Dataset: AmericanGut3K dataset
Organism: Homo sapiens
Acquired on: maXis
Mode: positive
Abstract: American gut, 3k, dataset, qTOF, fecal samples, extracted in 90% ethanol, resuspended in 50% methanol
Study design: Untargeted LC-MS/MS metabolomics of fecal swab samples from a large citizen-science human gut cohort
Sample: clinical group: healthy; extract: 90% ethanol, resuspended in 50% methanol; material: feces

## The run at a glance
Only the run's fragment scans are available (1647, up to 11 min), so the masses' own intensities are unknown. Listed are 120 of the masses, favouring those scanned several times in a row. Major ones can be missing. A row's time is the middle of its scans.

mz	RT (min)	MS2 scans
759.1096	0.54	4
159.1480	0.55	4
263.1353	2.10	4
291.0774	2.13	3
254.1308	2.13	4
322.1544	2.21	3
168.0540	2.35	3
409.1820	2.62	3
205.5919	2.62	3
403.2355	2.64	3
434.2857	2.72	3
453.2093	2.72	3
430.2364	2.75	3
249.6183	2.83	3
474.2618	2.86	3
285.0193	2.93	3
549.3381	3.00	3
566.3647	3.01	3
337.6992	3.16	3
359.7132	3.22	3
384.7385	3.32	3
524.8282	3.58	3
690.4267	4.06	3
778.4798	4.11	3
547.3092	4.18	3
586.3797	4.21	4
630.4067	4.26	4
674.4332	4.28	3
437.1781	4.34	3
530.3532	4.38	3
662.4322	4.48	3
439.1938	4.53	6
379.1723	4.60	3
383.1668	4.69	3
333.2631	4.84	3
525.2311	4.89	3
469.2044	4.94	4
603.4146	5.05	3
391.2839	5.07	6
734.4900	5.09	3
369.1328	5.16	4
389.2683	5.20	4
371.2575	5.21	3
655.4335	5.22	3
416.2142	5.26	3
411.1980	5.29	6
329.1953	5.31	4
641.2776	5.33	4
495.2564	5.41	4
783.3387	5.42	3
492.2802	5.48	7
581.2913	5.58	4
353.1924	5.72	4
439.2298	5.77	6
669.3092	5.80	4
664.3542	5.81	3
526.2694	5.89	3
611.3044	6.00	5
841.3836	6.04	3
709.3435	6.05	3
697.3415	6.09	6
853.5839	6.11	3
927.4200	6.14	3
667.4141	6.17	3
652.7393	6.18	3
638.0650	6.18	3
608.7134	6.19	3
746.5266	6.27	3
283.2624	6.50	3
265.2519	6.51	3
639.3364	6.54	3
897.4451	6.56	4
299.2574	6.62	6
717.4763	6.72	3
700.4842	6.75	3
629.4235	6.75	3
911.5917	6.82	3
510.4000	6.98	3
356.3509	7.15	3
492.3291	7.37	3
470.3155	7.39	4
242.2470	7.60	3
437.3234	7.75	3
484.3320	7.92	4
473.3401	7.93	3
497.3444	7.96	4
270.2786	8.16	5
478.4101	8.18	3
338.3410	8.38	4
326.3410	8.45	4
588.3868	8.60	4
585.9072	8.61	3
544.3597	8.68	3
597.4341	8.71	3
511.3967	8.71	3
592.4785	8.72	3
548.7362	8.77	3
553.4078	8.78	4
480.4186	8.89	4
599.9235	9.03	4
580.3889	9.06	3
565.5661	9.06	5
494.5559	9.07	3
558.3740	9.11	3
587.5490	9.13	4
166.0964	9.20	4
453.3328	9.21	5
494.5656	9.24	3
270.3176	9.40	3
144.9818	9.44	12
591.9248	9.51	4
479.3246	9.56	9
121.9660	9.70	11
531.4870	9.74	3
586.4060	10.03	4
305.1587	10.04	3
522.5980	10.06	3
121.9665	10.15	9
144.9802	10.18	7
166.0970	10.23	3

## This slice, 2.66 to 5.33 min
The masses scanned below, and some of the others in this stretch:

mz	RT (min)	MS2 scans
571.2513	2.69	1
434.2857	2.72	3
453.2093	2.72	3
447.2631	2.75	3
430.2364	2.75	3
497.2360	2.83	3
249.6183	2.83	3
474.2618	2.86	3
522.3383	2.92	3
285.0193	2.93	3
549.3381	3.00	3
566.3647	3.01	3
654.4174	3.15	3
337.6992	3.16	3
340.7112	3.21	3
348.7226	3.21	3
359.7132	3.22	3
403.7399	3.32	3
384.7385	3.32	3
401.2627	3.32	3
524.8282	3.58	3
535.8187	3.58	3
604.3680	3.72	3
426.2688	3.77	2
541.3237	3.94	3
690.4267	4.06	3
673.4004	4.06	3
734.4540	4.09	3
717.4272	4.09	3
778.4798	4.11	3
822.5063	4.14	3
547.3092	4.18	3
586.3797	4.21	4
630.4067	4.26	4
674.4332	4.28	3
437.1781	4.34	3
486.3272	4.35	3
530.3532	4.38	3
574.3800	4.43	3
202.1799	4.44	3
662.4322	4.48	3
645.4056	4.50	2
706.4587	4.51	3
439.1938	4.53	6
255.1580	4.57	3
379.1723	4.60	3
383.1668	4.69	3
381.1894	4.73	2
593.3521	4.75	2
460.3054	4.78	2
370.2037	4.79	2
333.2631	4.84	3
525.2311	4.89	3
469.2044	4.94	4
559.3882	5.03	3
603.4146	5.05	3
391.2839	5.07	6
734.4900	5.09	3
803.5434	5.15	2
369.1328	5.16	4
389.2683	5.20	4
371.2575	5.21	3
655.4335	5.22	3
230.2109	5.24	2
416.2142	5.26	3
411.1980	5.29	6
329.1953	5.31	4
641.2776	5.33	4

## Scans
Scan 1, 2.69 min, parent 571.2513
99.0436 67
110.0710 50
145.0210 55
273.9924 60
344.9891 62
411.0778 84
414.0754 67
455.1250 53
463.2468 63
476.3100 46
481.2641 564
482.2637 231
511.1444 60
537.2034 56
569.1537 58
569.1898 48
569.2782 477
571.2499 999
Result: Unassigned.

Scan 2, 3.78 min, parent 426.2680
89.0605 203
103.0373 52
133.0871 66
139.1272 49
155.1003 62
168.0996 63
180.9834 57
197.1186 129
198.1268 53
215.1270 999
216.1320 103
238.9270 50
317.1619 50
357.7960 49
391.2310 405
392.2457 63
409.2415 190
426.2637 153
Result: Precursor loses NH3 to 409.2415, H2O + NH3 to 391.2310. C19H40NO9+; most likely C19H36O9 as [M+NH4]+. No structure assigned. A better scan would help confirm this.
Possible structures for C19H36O9 [M+NH4]+ (probability):
O=C(O)CCCCCCCC(=O)OCCOCCOCCOCCOCCO (in silico): 0.16
not listed: 0.84

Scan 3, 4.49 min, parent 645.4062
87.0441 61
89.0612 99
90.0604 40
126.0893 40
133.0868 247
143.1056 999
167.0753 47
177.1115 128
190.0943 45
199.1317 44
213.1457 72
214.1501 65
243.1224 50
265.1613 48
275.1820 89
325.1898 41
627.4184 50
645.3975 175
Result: Assigned ions: 243.1224 C12H19O5+, 143.1056 C8H15O2+, 87.0441 C4H7O2+. Composition C30H61O14+; not identified further.

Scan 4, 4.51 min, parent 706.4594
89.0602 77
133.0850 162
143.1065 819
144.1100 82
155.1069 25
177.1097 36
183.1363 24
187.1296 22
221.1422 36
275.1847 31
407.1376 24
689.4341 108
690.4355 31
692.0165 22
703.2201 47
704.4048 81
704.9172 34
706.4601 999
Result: C32H68NO15+; most likely C32H64O15 as [M+NH4]+. No structure assigned.
Possible structures for C32H64O15 [M+NH4]+ (probability):
CCCCCC(=O)OCCOCCOCCOCCOCCOCCOCCOCCOCCOCCOCCOCCOCCO (in silico): 0.18
not listed: 0.82

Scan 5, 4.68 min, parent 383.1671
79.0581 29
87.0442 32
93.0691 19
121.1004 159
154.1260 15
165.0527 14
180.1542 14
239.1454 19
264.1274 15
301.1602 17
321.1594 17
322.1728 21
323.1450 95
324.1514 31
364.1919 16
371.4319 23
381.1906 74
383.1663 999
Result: C17H28NaO8+; most likely C17H28O8 as [M+Na]+. No structure assigned. Likely class: Carboxylic acids and derivatives.

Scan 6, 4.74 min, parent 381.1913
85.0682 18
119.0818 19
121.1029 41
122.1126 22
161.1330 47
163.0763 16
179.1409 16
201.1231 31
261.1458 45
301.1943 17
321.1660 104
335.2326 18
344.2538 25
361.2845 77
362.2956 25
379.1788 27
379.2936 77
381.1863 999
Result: Fragments with one fitting formula: 161.1330 C12H17+.

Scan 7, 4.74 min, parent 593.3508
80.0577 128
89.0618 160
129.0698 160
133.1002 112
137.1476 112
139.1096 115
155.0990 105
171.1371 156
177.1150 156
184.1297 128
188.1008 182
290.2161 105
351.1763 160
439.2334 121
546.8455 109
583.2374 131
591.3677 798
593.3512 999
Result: Fragments with one fitting formula: 129.0698 C10H9+.

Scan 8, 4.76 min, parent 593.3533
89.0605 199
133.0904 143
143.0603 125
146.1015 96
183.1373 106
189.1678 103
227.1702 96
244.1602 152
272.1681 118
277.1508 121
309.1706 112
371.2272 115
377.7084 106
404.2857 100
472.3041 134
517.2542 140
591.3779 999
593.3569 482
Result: Fragments with one fitting formula: 143.0603 C9H7N2+, 89.0605 C4H9O2+.

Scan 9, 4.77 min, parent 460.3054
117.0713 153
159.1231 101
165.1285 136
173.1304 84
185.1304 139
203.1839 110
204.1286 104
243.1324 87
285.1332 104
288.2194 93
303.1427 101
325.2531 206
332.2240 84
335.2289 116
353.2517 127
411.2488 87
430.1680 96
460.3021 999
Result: Best ion formula, uncertain: C27H42NO5+. A better scan would help confirm this.

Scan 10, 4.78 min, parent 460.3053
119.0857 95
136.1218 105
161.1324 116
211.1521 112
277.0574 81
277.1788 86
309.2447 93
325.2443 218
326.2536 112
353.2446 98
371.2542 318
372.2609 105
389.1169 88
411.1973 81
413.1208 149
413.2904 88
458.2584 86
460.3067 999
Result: Fragments: 353.2446 C24H33O2+, 161.1324 C12H17+. Best ion formula, uncertain: C27H42NO5+.

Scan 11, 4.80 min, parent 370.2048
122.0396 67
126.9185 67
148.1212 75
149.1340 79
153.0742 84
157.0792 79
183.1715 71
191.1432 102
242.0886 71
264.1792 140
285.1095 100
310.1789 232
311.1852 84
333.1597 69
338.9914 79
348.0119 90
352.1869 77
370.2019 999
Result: Best ion formula, uncertain: C19H32NO4S+. A better scan would help confirm this.

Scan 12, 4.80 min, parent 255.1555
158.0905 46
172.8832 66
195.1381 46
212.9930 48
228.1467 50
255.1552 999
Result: Best ion formula, uncertain: C12H24NaO4+. A better scan would help confirm this.

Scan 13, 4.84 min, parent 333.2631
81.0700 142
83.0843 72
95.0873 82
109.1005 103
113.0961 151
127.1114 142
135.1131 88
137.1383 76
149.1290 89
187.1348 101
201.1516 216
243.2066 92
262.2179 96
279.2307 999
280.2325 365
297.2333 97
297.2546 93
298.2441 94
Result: Precursor loses 3 H2O to 279.2307. Fragment formulas: 279.2307 C18H31O2+, 113.0961 C7H13O+, 81.0700 C6H9+. C18H37O5+; most likely C18H36O5 as [M+H]+. No structure assigned. Likely class: Fatty Acyls.
Possible structures for C18H36O5 [M+H]+ (probability):
9,10,13-trihydroxystearic acid, CCCCCC(O)CCC(O)C(O)CCCCCCCC(=O)O: 0.05
9,10,12-trihydroxyoctadecanoic acid, CCCCCCC(O)CC(O)C(O)CCCCCCCC(=O)O: 0.04
Isophloionolic acid, O=C(O)CCCCCCCC(O)C(O)CCCCCCCCO: 0.04
not listed: 0.87

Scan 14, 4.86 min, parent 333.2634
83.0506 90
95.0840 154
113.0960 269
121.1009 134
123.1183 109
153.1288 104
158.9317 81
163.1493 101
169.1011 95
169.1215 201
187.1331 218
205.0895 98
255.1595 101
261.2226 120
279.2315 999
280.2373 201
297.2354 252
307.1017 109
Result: Precursor loses 3 H2O to 279.2315. C18H37O5+; most likely C18H36O5 as [M+H]+. No structure assigned. A better scan would help confirm this.

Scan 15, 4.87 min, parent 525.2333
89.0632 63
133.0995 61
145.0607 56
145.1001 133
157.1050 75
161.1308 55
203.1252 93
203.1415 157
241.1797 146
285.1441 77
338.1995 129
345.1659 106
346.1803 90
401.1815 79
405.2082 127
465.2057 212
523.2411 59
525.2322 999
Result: Best ion formula, uncertain: C24H38NaO11+. A better scan would help confirm this.

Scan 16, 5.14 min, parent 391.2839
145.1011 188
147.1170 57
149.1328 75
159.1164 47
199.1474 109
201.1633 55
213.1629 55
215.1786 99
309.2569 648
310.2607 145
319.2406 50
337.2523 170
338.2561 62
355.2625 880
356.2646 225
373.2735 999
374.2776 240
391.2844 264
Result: The precursor loses H2O (water) to 373.2735, H4O2 (two waters) to 355.2625. Putatively 12-Ketolithocholic acid (C24H38O4, [M+H]+): CC(CCC(=O)O)C1CCC2C3CCC4CC(O)CCC4(C)C3CC(=O)C12C

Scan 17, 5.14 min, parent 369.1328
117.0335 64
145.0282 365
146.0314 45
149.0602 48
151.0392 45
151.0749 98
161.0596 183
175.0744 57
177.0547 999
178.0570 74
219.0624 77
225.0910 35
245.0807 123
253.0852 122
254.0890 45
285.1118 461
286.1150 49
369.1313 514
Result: Level 2: curcumin | C21H20O6 | [M+H]+ | c1cc(O)c(OC)cc1C=CC(=O)CC(=O)C=Cc1ccc(O)c(OC)c1 The isomer COc1cc(C=CC(=O)C=C(O)C=Cc2ccc(O)c(OC)c2)ccc1O fits about as well. Belongs to Phenylpropanoids and polyketides / Diarylheptanoids.

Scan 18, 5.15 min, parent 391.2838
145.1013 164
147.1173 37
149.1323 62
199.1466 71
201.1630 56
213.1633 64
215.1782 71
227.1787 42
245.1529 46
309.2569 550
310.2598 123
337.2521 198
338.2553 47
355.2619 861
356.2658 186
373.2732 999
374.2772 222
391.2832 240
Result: C24H38O4, seen as [M+H]+. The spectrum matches 12-Ketolithocholic acid, C(=O)(O)CCC(C)C1CCC2C3CCC4CC(O)CCC4(C)C3CC(=O)C12C (MSI level 2). Compound class: Lipids and lipid-like molecules / Steroids and steroid derivatives.

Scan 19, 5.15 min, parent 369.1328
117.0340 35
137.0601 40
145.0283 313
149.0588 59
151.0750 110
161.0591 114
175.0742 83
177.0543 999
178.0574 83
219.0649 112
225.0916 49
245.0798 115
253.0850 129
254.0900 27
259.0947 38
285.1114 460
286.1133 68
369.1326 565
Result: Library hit: curcumin; C21H20O6; [M+H]+; C(=CC(=O)CC(=O)C=Cc1ccc(O)c(OC)c1)c1ccc(O)c(OC)c1. Alternative with the same formula: COc1cc(C=CC(=O)C=C(O)C=Cc2ccc(O)c(OC)c2)ccc1O.

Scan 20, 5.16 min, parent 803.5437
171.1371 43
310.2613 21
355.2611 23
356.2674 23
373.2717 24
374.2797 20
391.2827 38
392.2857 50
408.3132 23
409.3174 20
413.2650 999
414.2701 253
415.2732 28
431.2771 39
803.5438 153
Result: Appears at about the same time as scan 16, and together they fit one molecule, C24H38O4, as [M+H]+ there and [2M+Na]+ here. That would make the ion C48H76NaO8+.

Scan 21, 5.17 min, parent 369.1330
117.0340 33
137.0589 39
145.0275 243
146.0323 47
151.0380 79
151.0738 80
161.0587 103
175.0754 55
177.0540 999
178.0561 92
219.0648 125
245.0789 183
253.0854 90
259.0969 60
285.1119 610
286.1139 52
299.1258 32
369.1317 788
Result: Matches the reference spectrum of curcumin. Formula C21H20O6, ion [M+H]+, structure COc1cc(C=CC(=O)CC(=O)C=Cc2ccc(O)c(OC)c2)ccc1O. Could also be COc1ccc(C=CC(=O)CC(=O)C=Cc2cccc(O)c2OC)cc1O.

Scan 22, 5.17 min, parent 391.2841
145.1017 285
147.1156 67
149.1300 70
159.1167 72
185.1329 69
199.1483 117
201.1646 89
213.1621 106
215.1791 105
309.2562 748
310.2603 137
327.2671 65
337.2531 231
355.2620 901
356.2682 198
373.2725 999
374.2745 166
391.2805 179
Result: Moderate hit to 12-Ketolithocholic acid, CC(CCC(=O)O)C1CCC2C3CCC4CC(O)CCC4(C)C3CC(=O)C12C; C24H38O4 as [M+H]+. The formula is firmer than the structure. (Lipids and lipid-like molecules / Steroids and steroid derivatives)

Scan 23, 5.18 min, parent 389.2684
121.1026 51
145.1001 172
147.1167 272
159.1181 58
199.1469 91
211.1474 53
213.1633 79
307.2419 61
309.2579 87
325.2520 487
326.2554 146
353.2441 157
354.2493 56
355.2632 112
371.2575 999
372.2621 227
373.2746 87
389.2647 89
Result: Peaks explained: 371.2575 C24H35O3+, 325.2520 C23H33O+, 309.2579 C23H33+, 199.1469 C15H19+, 147.1167 C11H15+, 145.1001 C11H13+. Composition C24H37O4+; not identified further.

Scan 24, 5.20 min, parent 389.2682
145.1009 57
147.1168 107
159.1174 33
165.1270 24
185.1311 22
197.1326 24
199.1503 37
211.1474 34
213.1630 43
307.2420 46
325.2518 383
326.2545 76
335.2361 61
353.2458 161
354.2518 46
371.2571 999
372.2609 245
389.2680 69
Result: Fragments: 371.2571 C24H35O3+, 325.2518 C23H33O+. Composition C24H37O4+; not identified further. Likely class: Steroids and steroid derivatives.

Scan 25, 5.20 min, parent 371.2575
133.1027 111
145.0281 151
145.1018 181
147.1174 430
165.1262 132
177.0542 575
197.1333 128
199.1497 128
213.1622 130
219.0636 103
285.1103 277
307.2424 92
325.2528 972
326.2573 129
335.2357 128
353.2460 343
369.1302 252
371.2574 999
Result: Assigned ions: 353.2460 C24H33O2+, 325.2528 C23H33O+, 177.0542 C10H9O3+, 147.1174 C11H15+, 145.1018 C11H13+, 145.0281 C9H5O2+. Composition C24H35O3+; not identified further. Likely class: Steroids and steroid derivatives.

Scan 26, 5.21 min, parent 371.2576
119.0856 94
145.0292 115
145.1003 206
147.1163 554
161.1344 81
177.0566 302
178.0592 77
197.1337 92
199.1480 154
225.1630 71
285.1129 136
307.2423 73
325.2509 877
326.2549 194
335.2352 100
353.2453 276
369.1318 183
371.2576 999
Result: Composition C24H35O3+; not identified further. Likely class: Steroids and steroid derivatives.

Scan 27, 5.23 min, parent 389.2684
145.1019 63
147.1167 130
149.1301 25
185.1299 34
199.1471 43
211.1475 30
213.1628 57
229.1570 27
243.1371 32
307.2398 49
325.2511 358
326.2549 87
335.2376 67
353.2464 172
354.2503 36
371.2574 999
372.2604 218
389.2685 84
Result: Assigned product ions: 371.2574 C24H35O3+, 353.2464 C24H33O2+, 325.2511 C23H33O+. Composition C24H37O4+; not identified further. Likely class: Steroids and steroid derivatives.

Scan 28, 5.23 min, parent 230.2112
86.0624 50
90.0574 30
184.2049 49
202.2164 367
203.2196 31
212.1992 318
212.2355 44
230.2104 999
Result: C13H28NO2+; most likely C13H27NO2 as [M+H]+. No structure assigned.

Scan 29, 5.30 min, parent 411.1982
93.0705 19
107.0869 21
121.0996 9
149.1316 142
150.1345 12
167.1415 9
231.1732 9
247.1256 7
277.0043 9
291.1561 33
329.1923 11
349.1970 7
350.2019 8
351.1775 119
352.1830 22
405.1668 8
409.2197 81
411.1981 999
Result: C19H32NaO8+; most likely C19H32O8 as [M+Na]+. No structure assigned. Likely class: Carboxylic acids and derivatives.

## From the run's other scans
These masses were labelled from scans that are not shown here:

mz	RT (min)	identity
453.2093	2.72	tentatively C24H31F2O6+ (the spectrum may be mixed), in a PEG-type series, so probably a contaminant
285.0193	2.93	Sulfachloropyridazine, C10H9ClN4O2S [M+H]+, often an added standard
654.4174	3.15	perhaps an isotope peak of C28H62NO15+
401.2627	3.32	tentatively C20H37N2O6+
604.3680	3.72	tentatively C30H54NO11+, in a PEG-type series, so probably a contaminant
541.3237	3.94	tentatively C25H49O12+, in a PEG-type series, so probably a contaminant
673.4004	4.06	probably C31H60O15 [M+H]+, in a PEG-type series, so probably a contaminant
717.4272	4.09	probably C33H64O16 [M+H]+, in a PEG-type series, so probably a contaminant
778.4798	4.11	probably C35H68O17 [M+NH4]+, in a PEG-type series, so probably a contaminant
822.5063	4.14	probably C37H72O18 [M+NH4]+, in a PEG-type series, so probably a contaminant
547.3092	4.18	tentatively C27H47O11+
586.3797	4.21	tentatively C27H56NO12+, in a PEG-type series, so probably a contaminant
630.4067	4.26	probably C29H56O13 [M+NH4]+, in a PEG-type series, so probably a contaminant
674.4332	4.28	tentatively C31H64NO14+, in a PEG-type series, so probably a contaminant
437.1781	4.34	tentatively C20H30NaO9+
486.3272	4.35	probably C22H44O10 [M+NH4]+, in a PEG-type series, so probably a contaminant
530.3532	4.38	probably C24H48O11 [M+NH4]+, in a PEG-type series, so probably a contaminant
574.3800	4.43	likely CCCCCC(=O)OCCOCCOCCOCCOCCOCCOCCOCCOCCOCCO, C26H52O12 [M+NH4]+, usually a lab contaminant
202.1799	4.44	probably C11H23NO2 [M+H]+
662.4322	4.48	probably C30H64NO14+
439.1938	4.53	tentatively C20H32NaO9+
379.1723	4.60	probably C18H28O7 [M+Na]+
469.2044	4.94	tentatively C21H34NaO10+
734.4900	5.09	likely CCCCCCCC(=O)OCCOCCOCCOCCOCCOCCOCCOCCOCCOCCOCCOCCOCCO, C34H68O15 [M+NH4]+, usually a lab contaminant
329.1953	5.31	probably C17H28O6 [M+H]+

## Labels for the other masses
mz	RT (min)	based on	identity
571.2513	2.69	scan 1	unlabelled
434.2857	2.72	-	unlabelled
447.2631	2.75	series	probably a PEG-type polymer or detergent, one of a series 44.026 Da apart in neutral mass
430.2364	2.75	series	probably a PEG-type polymer or detergent, one of a series 44.026 Da apart in neutral mass
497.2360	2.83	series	probably a PEG-type polymer or detergent, one of a series 44.026 Da apart in neutral mass
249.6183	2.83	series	probably a PEG-type polymer or detergent, one of a series 44.026 Da apart in neutral mass
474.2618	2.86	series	probably a PEG-type polymer or detergent, one of a series 44.026 Da apart in neutral mass
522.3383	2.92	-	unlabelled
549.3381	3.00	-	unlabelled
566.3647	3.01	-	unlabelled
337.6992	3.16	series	probably a PEG-type polymer or detergent, one of a series 44.026 Da apart in neutral mass
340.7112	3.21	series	probably a PEG-type polymer or detergent, one of a series 44.026 Da apart in neutral mass
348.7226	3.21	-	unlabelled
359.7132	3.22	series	probably a PEG-type polymer or detergent, one of a series 44.026 Da apart in neutral mass
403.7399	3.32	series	probably a PEG-type polymer or detergent, one of a series 44.026 Da apart in neutral mass
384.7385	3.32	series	probably a PEG-type polymer or detergent, one of a series 44.026 Da apart in neutral mass
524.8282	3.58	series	probably a PEG-type polymer or detergent, one of a series 44.026 Da apart in neutral mass
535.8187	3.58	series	probably a PEG-type polymer or detergent, one of a series 44.026 Da apart in neutral mass
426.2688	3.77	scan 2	probably C19H36O9 [M+NH4]+
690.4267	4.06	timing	probably [M+NH4]+ of the molecule that gives 673.4004 (C31H60O15), in a PEG-type series, so probably a contaminant
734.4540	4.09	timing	probably [M+NH4]+ of the molecule that gives 717.4272 (C33H64O16), in a PEG-type series, so probably a contaminant
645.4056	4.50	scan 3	C30H61O14+, in a PEG-type series, so probably a contaminant
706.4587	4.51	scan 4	probably C32H64O15 [M+NH4]+
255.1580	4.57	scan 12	tentatively C12H24NaO4+
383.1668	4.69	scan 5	probably C17H28O8 [M+Na]+
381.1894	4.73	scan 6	unlabelled
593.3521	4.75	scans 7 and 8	unlabelled
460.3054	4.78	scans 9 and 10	tentatively C27H42NO5+
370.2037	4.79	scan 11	tentatively C19H32NO4S+
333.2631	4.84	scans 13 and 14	probably C18H36O5 [M+H]+
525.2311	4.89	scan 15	tentatively C24H38NaO11+
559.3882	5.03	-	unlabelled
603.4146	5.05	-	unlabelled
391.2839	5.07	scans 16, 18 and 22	putatively 12-Ketolithocholic acid, C24H38O4 [M+H]+
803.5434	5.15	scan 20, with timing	probably [2M+Na]+ of the molecule that gives 391.2839 (putatively 12-Ketolithocholic acid)
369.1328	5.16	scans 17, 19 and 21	putatively curcumin or an isomer, C21H20O6 [M+H]+
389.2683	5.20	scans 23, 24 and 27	C24H37O4+
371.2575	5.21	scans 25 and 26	C24H35O3+
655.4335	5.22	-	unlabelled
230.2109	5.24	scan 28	probably C13H27NO2 [M+H]+
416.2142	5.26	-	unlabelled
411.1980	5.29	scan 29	probably C19H32O8 [M+Na]+
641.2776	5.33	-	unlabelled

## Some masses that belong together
- At 4.06 min, 2 masses probably come from one molecule, C31H60O15, in a PEG-type series, so probably a contaminant: 673.4004 [M+H]+ and 690.4267 [M+NH4]+.
- At 4.09 min, 2 masses probably come from one molecule, C33H64O16, in a PEG-type series, so probably a contaminant: 717.4272 [M+H]+ and 734.4540 [M+NH4]+.
- At 5.07 min, 2 masses probably come from one molecule, putatively 12-Ketolithocholic acid (C24H38O4): 391.2839 [M+H]+ and 803.5434 [2M+Na]+.